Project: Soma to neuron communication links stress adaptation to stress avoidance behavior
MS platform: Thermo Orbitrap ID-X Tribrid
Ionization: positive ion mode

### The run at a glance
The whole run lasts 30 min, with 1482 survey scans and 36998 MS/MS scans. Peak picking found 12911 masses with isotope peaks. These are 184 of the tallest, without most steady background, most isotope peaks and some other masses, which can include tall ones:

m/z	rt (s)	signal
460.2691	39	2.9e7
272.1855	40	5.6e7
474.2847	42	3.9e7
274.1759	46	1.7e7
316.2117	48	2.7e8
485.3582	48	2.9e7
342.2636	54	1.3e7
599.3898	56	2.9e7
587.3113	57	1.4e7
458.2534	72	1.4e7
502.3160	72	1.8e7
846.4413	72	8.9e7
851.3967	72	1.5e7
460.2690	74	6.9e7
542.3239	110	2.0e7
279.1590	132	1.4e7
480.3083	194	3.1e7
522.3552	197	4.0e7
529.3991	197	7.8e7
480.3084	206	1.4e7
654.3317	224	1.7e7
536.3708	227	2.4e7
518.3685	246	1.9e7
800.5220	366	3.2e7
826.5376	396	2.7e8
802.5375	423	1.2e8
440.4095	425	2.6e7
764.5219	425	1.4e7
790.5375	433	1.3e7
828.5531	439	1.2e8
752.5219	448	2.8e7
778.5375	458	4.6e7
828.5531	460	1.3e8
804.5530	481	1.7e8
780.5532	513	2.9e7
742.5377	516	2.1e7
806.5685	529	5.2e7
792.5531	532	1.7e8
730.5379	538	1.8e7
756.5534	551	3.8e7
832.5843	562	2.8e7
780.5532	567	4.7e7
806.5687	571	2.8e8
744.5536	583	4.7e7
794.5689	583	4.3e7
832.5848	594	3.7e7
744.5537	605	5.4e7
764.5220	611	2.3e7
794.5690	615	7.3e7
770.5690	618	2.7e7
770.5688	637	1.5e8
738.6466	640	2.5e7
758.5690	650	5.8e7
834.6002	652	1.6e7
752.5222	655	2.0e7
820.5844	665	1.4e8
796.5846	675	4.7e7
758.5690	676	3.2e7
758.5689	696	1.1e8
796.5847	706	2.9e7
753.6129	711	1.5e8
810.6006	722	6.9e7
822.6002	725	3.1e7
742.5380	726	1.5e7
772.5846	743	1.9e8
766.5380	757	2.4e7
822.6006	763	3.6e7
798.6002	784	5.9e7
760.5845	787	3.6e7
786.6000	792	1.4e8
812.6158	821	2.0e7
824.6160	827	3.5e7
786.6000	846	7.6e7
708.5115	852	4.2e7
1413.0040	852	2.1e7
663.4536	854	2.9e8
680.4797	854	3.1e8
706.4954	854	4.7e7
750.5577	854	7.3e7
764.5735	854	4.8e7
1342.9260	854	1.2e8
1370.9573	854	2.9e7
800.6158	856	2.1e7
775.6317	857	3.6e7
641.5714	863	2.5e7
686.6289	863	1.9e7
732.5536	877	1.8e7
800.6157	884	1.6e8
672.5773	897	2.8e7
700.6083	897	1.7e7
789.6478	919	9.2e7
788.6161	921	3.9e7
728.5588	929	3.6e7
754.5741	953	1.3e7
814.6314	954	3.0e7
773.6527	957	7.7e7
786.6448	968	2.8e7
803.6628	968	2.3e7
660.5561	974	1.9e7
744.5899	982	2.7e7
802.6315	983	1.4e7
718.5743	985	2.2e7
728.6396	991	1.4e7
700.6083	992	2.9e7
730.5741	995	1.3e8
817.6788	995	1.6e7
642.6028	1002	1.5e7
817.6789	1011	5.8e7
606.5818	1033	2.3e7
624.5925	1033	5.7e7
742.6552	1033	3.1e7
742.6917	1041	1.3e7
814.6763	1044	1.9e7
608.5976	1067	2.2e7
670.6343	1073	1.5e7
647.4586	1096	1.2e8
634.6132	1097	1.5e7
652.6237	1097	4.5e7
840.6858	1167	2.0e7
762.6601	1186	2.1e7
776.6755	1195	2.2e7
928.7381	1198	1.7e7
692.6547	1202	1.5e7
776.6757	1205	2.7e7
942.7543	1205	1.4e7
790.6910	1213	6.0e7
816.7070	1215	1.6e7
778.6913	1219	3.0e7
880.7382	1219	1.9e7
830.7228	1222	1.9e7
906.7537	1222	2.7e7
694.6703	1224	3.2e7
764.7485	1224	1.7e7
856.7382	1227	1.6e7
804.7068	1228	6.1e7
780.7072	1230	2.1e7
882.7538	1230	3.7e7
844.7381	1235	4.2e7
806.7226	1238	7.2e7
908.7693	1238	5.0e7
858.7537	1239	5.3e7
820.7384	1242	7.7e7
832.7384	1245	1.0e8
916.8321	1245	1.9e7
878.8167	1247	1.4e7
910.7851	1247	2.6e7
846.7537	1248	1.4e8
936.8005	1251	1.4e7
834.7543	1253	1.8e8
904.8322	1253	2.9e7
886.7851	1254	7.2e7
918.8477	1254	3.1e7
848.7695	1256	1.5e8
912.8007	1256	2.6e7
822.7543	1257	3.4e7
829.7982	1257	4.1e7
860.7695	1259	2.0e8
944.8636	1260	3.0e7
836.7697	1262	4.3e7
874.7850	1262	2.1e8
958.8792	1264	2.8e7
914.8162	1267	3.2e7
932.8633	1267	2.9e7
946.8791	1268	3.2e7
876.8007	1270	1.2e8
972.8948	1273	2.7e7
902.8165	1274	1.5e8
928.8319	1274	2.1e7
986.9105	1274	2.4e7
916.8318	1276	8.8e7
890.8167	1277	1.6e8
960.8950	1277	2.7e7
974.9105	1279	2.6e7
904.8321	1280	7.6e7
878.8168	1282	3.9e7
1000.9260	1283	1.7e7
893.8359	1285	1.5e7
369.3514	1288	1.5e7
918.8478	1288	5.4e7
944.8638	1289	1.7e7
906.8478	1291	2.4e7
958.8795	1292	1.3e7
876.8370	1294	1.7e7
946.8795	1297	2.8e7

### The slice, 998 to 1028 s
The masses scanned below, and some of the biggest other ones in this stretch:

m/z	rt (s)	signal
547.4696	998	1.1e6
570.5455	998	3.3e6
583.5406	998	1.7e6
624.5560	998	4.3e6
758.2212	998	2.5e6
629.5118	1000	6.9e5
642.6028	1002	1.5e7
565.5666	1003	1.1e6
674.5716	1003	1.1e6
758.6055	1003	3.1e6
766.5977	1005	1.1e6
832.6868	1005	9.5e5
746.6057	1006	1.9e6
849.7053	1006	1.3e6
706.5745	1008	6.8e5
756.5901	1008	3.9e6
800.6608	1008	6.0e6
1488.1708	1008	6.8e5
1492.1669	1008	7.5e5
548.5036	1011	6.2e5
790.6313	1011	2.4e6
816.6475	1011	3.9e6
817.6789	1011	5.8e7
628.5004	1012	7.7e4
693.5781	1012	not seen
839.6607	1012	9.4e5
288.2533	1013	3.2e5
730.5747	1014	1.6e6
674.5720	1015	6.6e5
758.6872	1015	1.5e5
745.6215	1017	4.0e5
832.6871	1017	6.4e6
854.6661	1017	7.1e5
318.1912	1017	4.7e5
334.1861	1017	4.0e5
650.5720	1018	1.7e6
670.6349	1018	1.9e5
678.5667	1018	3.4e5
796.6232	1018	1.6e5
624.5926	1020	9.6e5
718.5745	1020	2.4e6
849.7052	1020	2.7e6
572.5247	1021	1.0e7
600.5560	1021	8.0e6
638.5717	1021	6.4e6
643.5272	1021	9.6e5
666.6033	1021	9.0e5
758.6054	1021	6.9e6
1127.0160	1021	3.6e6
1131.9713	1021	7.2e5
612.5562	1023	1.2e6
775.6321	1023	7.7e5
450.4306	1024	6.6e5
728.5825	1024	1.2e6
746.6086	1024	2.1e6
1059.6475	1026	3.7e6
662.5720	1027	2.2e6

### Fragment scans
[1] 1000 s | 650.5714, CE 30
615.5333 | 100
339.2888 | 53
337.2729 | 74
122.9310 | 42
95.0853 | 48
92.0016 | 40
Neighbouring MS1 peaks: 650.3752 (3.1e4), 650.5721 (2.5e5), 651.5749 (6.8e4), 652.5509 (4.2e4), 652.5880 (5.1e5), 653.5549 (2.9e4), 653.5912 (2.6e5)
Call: Likely formula C40H72O5 ([M+NH4]+, ion C40H76NO5+). (p = 0.92).
Assigned peaks: 95.0853 = C7H11+; 337.2729 = C21H37O3+; 339.2888 = C21H39O3+; 615.5333 = C40H71O4+ loss of H2O + NH3

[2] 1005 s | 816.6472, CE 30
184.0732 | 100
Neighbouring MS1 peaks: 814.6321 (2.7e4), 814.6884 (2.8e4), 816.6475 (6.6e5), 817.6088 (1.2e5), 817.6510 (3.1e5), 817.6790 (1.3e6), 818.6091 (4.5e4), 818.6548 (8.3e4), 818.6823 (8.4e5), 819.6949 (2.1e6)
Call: Likely formula C46H90NO8P ([M+H]+, ion C46H91NO8P+). (p = 0.99).
Assigned peaks: 184.0732 = C5H15NO4P+

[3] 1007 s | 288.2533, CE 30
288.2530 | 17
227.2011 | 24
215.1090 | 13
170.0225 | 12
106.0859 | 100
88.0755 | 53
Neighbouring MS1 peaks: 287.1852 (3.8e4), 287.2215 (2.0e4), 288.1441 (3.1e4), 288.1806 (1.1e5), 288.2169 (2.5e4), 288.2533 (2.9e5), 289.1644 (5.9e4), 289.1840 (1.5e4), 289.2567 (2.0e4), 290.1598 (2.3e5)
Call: Lauryl diethanolamide, CCCCCCCCCCCC(=O)N(CCO)CCO or a close isomer (C16H33NO3, [M+H]+). (p = 0.98). Likely class: Fatty Acyls.
Assigned peaks: 88.0755 = C4H10NO+; 106.0859 = C4H12NO2+; 227.2011 = C14H27O2+ loss of C2H7NO; 288.2530 = C16H34NO3+ (precursor)
Candidates for C16H33NO3 [M+H]+, with the chance of each: Lauryl diethanolamide, CCCCCCCCCCCC(=O)N(CCO)CCO (0.16); something else (0.84)

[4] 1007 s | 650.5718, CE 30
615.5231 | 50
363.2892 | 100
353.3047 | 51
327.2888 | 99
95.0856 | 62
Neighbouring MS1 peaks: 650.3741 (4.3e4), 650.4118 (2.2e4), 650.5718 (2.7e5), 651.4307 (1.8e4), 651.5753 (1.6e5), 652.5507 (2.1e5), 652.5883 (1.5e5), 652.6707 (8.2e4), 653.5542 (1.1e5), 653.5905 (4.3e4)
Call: Likely formula C40H72O5 ([M+NH4]+, ion C40H76NO5+). (p = 0.93). Likely class: Glycerolipids.
Assigned peaks: 95.0856 = C7H11+; 327.2888 = C20H39O3+; 353.3047 = C22H41O3+; 363.2892 = C23H39O3+

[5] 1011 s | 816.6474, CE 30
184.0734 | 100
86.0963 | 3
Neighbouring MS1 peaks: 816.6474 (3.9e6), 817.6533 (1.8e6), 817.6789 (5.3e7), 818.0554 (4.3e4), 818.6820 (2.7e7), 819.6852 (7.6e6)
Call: Likely formula C46H90NO8P ([M+H]+, ion C46H91NO8P+). (p = 0.99). Likely class: Glycerophospholipids.
Assigned peaks: 184.0734 = C5H15NO4P+

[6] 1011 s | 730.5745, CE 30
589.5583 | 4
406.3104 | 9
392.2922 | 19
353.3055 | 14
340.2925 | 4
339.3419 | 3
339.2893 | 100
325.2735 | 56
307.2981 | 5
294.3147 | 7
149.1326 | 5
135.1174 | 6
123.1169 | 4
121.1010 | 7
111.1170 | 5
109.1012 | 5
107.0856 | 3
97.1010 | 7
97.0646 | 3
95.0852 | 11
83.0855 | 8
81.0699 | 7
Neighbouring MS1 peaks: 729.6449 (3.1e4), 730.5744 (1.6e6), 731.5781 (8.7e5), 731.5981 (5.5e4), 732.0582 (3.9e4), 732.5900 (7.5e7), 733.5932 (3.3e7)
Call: Ion formula C41H81NO7P+; adduct and structure open. (p = 1.00). Likely class: Glycerophospholipids.
Assigned peaks: 81.0699 = C6H9+; 83.0855 = C6H11+; 95.0852 = C7H11+; 97.1010 = C7H13+; 109.1012 = C8H13+; 111.1170 = C8H15+; 121.1010 = C9H13+; 135.1174 = C10H15+; 149.1326 = C11H17+; 294.3147 = C20H40N+; 307.2981 = C21H39O+; 325.2735 = C20H37O3+; 339.2893 = C21H39O3+; 392.2922 = C20H43NO4P+

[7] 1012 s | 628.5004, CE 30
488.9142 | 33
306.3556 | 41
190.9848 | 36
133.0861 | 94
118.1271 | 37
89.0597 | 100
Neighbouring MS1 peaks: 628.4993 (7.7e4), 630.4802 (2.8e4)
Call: Ion formula probably C32H70NO10+. A better scan would help confirm this. (p = 0.70).
Assigned peaks: 89.0597 = C4H9O2+; 133.0861 = C6H13O3+
Candidates for C32H66O10 [M+NH4]+, with the chance of each: CCCCCCCCCCCCCCOCCOCCOCCOCCOCCOCCOCCOCCOCCO (0.18); CCCCCCCCOCCOCCOCCOCCOCCOCCOCCOCCOCCOCCCCCC (0.04); CCCCCCCOCCOCCOCCOCCOCCOCCOCCOCCOCCOCCCCCCC (0.03); something else (0.75)

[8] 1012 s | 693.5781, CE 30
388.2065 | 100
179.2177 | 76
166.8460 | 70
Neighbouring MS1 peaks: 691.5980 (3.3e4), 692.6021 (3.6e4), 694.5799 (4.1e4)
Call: Ion formula probably C41H77N2O6+. This ion alone may not settle the call. Much of the strong signal is not assigned to this ion.

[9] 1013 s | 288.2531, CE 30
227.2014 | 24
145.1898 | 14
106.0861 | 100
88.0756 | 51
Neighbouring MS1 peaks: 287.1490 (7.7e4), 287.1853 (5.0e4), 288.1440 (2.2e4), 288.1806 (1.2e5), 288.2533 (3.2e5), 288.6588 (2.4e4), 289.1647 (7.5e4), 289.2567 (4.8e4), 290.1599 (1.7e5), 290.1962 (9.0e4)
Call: Lauryl diethanolamide, CCCCCCCCCCCC(=O)N(CCO)CCO or a close isomer (C16H33NO3, [M+H]+). (p = 0.99). Likely class: Fatty Acyls.
Assigned peaks: 88.0756 = C4H10NO+; 106.0861 = C4H12NO2+
Candidates for C16H33NO3 [M+H]+, with the chance of each: Lauryl diethanolamide, CCCCCCCCCCCC(=O)N(CCO)CCO (0.16); something else (0.84)

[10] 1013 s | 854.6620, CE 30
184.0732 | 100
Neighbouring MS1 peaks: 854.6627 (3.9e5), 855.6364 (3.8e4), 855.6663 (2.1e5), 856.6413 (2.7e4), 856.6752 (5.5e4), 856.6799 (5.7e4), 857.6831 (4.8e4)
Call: Ion formula C47H94NNaO8P+; adduct and structure open. This ion alone may not settle the call. (p = 0.93)

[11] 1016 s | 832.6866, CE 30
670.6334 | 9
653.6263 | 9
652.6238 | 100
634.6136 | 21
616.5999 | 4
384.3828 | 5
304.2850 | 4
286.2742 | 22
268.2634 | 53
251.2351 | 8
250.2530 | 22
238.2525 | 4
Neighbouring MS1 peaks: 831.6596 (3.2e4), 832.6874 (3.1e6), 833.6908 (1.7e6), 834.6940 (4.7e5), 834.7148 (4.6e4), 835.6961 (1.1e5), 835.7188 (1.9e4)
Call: Likely formula C47H93NO10 ([M+H]+, ion C47H94NO10+). (p = 0.99). Likely class: Sphingolipids.
Assigned peaks: 250.2530 = C17H32N+; 268.2634 = C17H34NO+; 286.2742 = C17H36NO2+; 384.3828 = C24H50NO2+; 634.6136 = C41H80NO3+; 652.6238 = C41H82NO4+; 670.6334 = C41H84NO5+

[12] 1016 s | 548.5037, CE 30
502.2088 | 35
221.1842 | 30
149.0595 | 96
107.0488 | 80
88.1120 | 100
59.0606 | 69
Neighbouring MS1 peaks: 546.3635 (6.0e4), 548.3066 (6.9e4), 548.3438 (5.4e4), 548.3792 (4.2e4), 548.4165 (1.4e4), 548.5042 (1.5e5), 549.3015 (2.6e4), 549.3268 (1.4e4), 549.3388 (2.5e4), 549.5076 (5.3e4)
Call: Ion formula C35H66NO3+; adduct and structure open. (p = 0.97) Likely class: Fatty Acyls. A better scan would help confirm this. The spectrum may be mixed.
Assigned peaks: 107.0488 = C7H7O+; 149.0595 = C9H9O2+

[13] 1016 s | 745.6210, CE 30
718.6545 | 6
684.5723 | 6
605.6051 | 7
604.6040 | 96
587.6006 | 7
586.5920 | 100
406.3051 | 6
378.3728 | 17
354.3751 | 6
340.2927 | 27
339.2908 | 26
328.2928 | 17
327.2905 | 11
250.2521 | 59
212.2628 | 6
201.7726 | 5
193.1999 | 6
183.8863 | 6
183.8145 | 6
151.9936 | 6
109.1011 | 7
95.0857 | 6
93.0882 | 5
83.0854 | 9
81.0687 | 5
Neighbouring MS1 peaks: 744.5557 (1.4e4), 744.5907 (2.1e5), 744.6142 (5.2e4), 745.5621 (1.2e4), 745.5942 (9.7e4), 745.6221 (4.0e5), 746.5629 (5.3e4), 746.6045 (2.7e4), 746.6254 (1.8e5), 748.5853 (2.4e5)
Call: Likely formula C42H85N2O6P ([M+H]+, ion C42H86N2O6P+). (p = 0.98). Likely class: Organic phosphoric acids and derivatives.
Assigned peaks: 83.0854 = C6H11+; 95.0857 = C7H11+; 109.1011 = C8H13+; 250.2521 = C17H32N+; 327.2905 = C23H37N+•; 378.3728 = C25H48NO+; 586.5920 = C40H76NO+

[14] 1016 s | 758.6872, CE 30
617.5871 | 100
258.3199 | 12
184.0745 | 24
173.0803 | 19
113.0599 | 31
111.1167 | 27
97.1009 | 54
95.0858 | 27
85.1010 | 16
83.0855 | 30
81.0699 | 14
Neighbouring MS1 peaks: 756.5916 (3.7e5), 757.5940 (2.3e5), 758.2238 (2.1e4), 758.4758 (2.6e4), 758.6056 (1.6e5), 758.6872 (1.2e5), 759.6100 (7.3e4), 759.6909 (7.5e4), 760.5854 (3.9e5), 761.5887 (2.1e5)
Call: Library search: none. Tentative formulas, best first: C45H92NO7+, score 0.85. Assuming C45H92NO7+: assigned ions: 173.0803 C8H13O4+, 113.0599 C6H9O2+, 111.1167 C8H15+, 97.1009 C7H13+, 95.0858 C7H11+, 85.1010 C6H13+, 83.0855 C6H11+, 81.0699 C6H9+. The spectrum may be mixed.

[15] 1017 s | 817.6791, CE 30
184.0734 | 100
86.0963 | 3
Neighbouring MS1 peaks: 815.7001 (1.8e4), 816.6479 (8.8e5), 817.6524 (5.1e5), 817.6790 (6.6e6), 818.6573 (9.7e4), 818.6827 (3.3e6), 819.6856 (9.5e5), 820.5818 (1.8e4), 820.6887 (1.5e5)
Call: Ion formula probably C46H94N2O7P+. (p = 0.70).
Assigned peaks: 184.0734 = C5H15NO4P+

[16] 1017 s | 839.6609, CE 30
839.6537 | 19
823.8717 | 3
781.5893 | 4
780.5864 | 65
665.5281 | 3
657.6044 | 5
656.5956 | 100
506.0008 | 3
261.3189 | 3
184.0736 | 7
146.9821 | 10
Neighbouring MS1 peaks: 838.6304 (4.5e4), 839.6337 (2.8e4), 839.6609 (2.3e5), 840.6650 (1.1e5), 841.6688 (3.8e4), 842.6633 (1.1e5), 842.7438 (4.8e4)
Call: Likely the lipid SM 41:1;O3 (C46H93N2O7P, [M+Na]+). (p = 0.78).
Assigned peaks: 146.9821 = C2H5NaO4P+; 780.5864 = C43H84NNaO7P+ loss of C3H9N; 839.6537 = C46H93N2NaO7P+ (precursor)

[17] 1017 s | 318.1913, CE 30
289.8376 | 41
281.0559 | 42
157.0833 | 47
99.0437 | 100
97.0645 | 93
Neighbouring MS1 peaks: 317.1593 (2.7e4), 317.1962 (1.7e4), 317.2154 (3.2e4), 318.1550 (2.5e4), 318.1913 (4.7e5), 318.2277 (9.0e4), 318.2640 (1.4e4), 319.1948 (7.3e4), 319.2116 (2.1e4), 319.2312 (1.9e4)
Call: Ion formula probably C15H28NO6+. (p = 0.51).
Assigned peaks: 97.0645 = C6H9O+; 99.0437 = C5H7O2+

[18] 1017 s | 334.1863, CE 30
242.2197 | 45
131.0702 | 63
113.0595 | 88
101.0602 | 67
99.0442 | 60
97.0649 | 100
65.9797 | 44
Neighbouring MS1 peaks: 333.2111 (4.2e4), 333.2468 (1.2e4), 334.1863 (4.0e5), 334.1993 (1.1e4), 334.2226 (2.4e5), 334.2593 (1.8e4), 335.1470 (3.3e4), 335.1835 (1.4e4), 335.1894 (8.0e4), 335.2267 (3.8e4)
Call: Likely formula C15H24O7 ([M+NH4]+, ion C15H28NO7+). (p = 0.77).
Assigned peaks: 97.0649 = C6H9O+; 99.0442 = C5H7O2+; 101.0602 = C5H9O2+; 113.0595 = C6H9O2+; 131.0702 = C6H11O3+

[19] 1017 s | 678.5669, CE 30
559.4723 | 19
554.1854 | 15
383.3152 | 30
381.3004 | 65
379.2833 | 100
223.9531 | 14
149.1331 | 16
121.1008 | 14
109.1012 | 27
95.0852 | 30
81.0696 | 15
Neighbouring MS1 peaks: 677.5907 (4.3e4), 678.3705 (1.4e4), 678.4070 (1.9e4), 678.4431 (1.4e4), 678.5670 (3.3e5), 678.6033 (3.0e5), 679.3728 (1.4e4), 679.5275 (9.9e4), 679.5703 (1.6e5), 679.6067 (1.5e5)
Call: Likely formula C41H72O6 ([M+NH4]+, ion C41H76NO6+). (p = 0.94).
Assigned peaks: 81.0696 = C6H9+; 95.0852 = C7H11+; 109.1012 = C8H13+; 121.1008 = C9H13+; 149.1331 = C11H17+; 379.2833 = C23H39O4+; 383.3152 = C23H43O4+; 559.4723 = C36H63O4+

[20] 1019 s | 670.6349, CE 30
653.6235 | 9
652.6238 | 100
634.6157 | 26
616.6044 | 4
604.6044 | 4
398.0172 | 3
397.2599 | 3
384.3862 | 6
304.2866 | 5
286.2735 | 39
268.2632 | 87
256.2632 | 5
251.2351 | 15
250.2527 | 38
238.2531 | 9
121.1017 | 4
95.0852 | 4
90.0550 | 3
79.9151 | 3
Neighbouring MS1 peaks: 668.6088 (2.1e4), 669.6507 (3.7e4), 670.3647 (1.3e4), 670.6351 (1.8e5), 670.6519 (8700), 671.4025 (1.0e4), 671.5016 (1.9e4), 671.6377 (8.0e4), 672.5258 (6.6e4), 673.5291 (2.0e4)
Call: Likely formula C41H83NO5 ([M+H]+, ion C41H84NO5+). (p = 0.99).
Assigned peaks: 95.0852 = C7H11+; 121.1017 = C9H13+; 238.2531 = C16H32N+; 250.2527 = C17H32N+; 256.2632 = C16H34NO+; 268.2632 = C17H34NO+; 286.2735 = C17H36NO2+; 652.6238 = C41H82NO4+ loss of H2O

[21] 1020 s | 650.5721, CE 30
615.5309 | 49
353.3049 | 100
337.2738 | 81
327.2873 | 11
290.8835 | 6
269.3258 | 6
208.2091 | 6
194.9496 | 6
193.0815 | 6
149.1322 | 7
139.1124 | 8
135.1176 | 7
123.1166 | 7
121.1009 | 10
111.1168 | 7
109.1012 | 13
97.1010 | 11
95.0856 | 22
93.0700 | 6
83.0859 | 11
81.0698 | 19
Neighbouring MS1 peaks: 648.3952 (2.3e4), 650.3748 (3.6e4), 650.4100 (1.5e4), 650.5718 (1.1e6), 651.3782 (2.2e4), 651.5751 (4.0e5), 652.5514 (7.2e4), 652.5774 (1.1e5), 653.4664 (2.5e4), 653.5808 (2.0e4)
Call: Lipid: DG 18:2_19:1 (C40H72O5, [M+NH4]+).
Assigned peaks: 81.0698 = C6H9+; 83.0859 = C6H11+; 93.0700 = C7H9+; 95.0856 = C7H11+; 97.1010 = C7H13+; 109.1012 = C8H13+; 111.1168 = C8H15+; 121.1009 = C9H13+; 123.1166 = C9H15+; 139.1124 = C9H15O+; 149.1322 = C11H17+; 337.2738 = C21H37O3+; 353.3049 = C22H41O3+

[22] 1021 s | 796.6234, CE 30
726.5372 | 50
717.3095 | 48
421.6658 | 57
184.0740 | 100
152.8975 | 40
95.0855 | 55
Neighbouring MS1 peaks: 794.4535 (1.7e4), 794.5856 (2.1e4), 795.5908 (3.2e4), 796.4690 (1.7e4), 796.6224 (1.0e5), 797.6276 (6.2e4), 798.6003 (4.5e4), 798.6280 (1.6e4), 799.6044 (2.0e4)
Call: Lipid: PC O-38:4 (C46H86NO7P, [M+H]+).
Assigned peaks: 95.0855 = C7H11+; 184.0740 = C5H15NO4P+

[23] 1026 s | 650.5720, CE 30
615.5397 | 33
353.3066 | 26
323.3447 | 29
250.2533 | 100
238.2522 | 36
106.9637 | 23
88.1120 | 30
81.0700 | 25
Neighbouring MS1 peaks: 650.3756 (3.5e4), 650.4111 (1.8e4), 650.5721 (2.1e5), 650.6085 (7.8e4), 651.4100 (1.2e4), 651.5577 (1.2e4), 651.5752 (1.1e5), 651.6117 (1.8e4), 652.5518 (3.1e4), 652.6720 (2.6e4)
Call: Ion formula probably C40H76NO5+. (p = 0.69).
Assigned peaks: 81.0700 = C6H9+; 238.2522 = C16H32N+; 250.2533 = C17H32N+; 353.3066 = C25H39N+•

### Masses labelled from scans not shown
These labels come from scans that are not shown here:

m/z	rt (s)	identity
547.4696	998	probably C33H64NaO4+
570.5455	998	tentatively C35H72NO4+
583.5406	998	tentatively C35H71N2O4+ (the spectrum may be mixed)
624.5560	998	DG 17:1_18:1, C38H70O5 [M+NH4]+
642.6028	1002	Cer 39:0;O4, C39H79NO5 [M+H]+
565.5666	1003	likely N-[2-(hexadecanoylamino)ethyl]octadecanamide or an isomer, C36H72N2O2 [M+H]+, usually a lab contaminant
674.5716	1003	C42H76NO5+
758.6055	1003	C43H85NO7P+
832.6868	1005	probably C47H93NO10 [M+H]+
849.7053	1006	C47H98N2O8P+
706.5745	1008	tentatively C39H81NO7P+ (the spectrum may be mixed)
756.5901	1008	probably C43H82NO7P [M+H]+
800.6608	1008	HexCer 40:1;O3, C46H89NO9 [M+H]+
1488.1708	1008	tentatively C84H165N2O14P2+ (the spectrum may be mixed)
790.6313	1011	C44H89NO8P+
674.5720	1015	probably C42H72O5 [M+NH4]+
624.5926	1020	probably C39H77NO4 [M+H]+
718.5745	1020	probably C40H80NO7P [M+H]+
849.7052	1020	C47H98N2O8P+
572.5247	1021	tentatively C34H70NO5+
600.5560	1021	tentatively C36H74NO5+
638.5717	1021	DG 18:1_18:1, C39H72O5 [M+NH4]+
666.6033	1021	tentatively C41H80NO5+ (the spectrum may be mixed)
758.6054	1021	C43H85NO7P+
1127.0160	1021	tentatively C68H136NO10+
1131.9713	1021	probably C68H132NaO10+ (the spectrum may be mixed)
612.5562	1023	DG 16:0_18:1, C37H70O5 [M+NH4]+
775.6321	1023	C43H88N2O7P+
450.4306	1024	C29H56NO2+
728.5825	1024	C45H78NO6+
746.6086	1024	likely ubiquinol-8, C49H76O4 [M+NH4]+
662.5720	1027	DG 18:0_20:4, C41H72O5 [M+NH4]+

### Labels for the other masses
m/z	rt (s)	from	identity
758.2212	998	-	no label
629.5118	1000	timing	probably [M+Na]+ of the molecule that gives 624.5560 (DG 17:1_18:1)
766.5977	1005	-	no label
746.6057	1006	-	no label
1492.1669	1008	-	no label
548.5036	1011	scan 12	probably C35H66NO3+ (the spectrum may be mixed)
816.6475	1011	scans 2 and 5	probably C46H90NO8P [M+H]+
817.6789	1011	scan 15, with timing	probably [M+H]+ of the molecule that gives 839.6607 (likely SM 41:1;O3)
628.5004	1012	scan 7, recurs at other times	tentatively C32H70NO10+ (perhaps background, or a peak's tail)
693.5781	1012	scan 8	tentatively C41H77N2O6+ (the spectrum may be mixed) (not in the survey scan, so doubtful)
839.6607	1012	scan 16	likely SM 41:1;O3, C46H93N2O7P [M+Na]+
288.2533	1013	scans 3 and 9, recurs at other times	Lauryl diethanolamide or an isomer, C16H33NO3 [M+H]+, usually a lab contaminant (perhaps background, or a peak's tail)
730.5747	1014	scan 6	C41H81NO7P+
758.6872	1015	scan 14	no label
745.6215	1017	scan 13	probably C42H85N2O6P [M+H]+
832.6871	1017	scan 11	probably C47H93NO10 [M+H]+
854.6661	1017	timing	probably [M+Na]+ of the molecule that gives 832.6871 (C47H93NO10)
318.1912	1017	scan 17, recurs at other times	tentatively C15H28NO6+ (perhaps background, or a peak's tail)
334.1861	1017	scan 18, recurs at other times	probably C15H24O7 [M+NH4]+ (perhaps background, or a peak's tail)
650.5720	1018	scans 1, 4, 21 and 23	DG 18:2_19:1, C40H72O5 [M+NH4]+
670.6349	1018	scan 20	probably C41H83NO5 [M+H]+
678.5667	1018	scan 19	probably C41H72O6 [M+NH4]+
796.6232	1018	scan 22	PC O-38:4, C46H86NO7P [M+H]+
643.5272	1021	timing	probably [M+Na]+ of the molecule that gives 638.5717 (DG 18:1_18:1)
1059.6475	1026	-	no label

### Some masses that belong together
- At 998 s, 2 masses probably come from one molecule, DG 17:1_18:1 (C38H70O5): 624.5560 [M+NH4]+ and 629.5118 [M+Na]+.
- At 1012 s, 2 masses probably come from one molecule, likely SM 41:1;O3 (C46H93N2O7P): 839.6607 [M+Na]+ and 817.6789 [M+H]+.
- At 1017 s, 2 masses probably come from one molecule, C47H93NO10: 832.6871 [M+H]+ and 854.6661 [M+Na]+.
- At 1021 s, 2 masses probably come from one molecule, DG 18:1_18:1 (C39H72O5): 638.5717 [M+NH4]+ and 643.5272 [M+Na]+.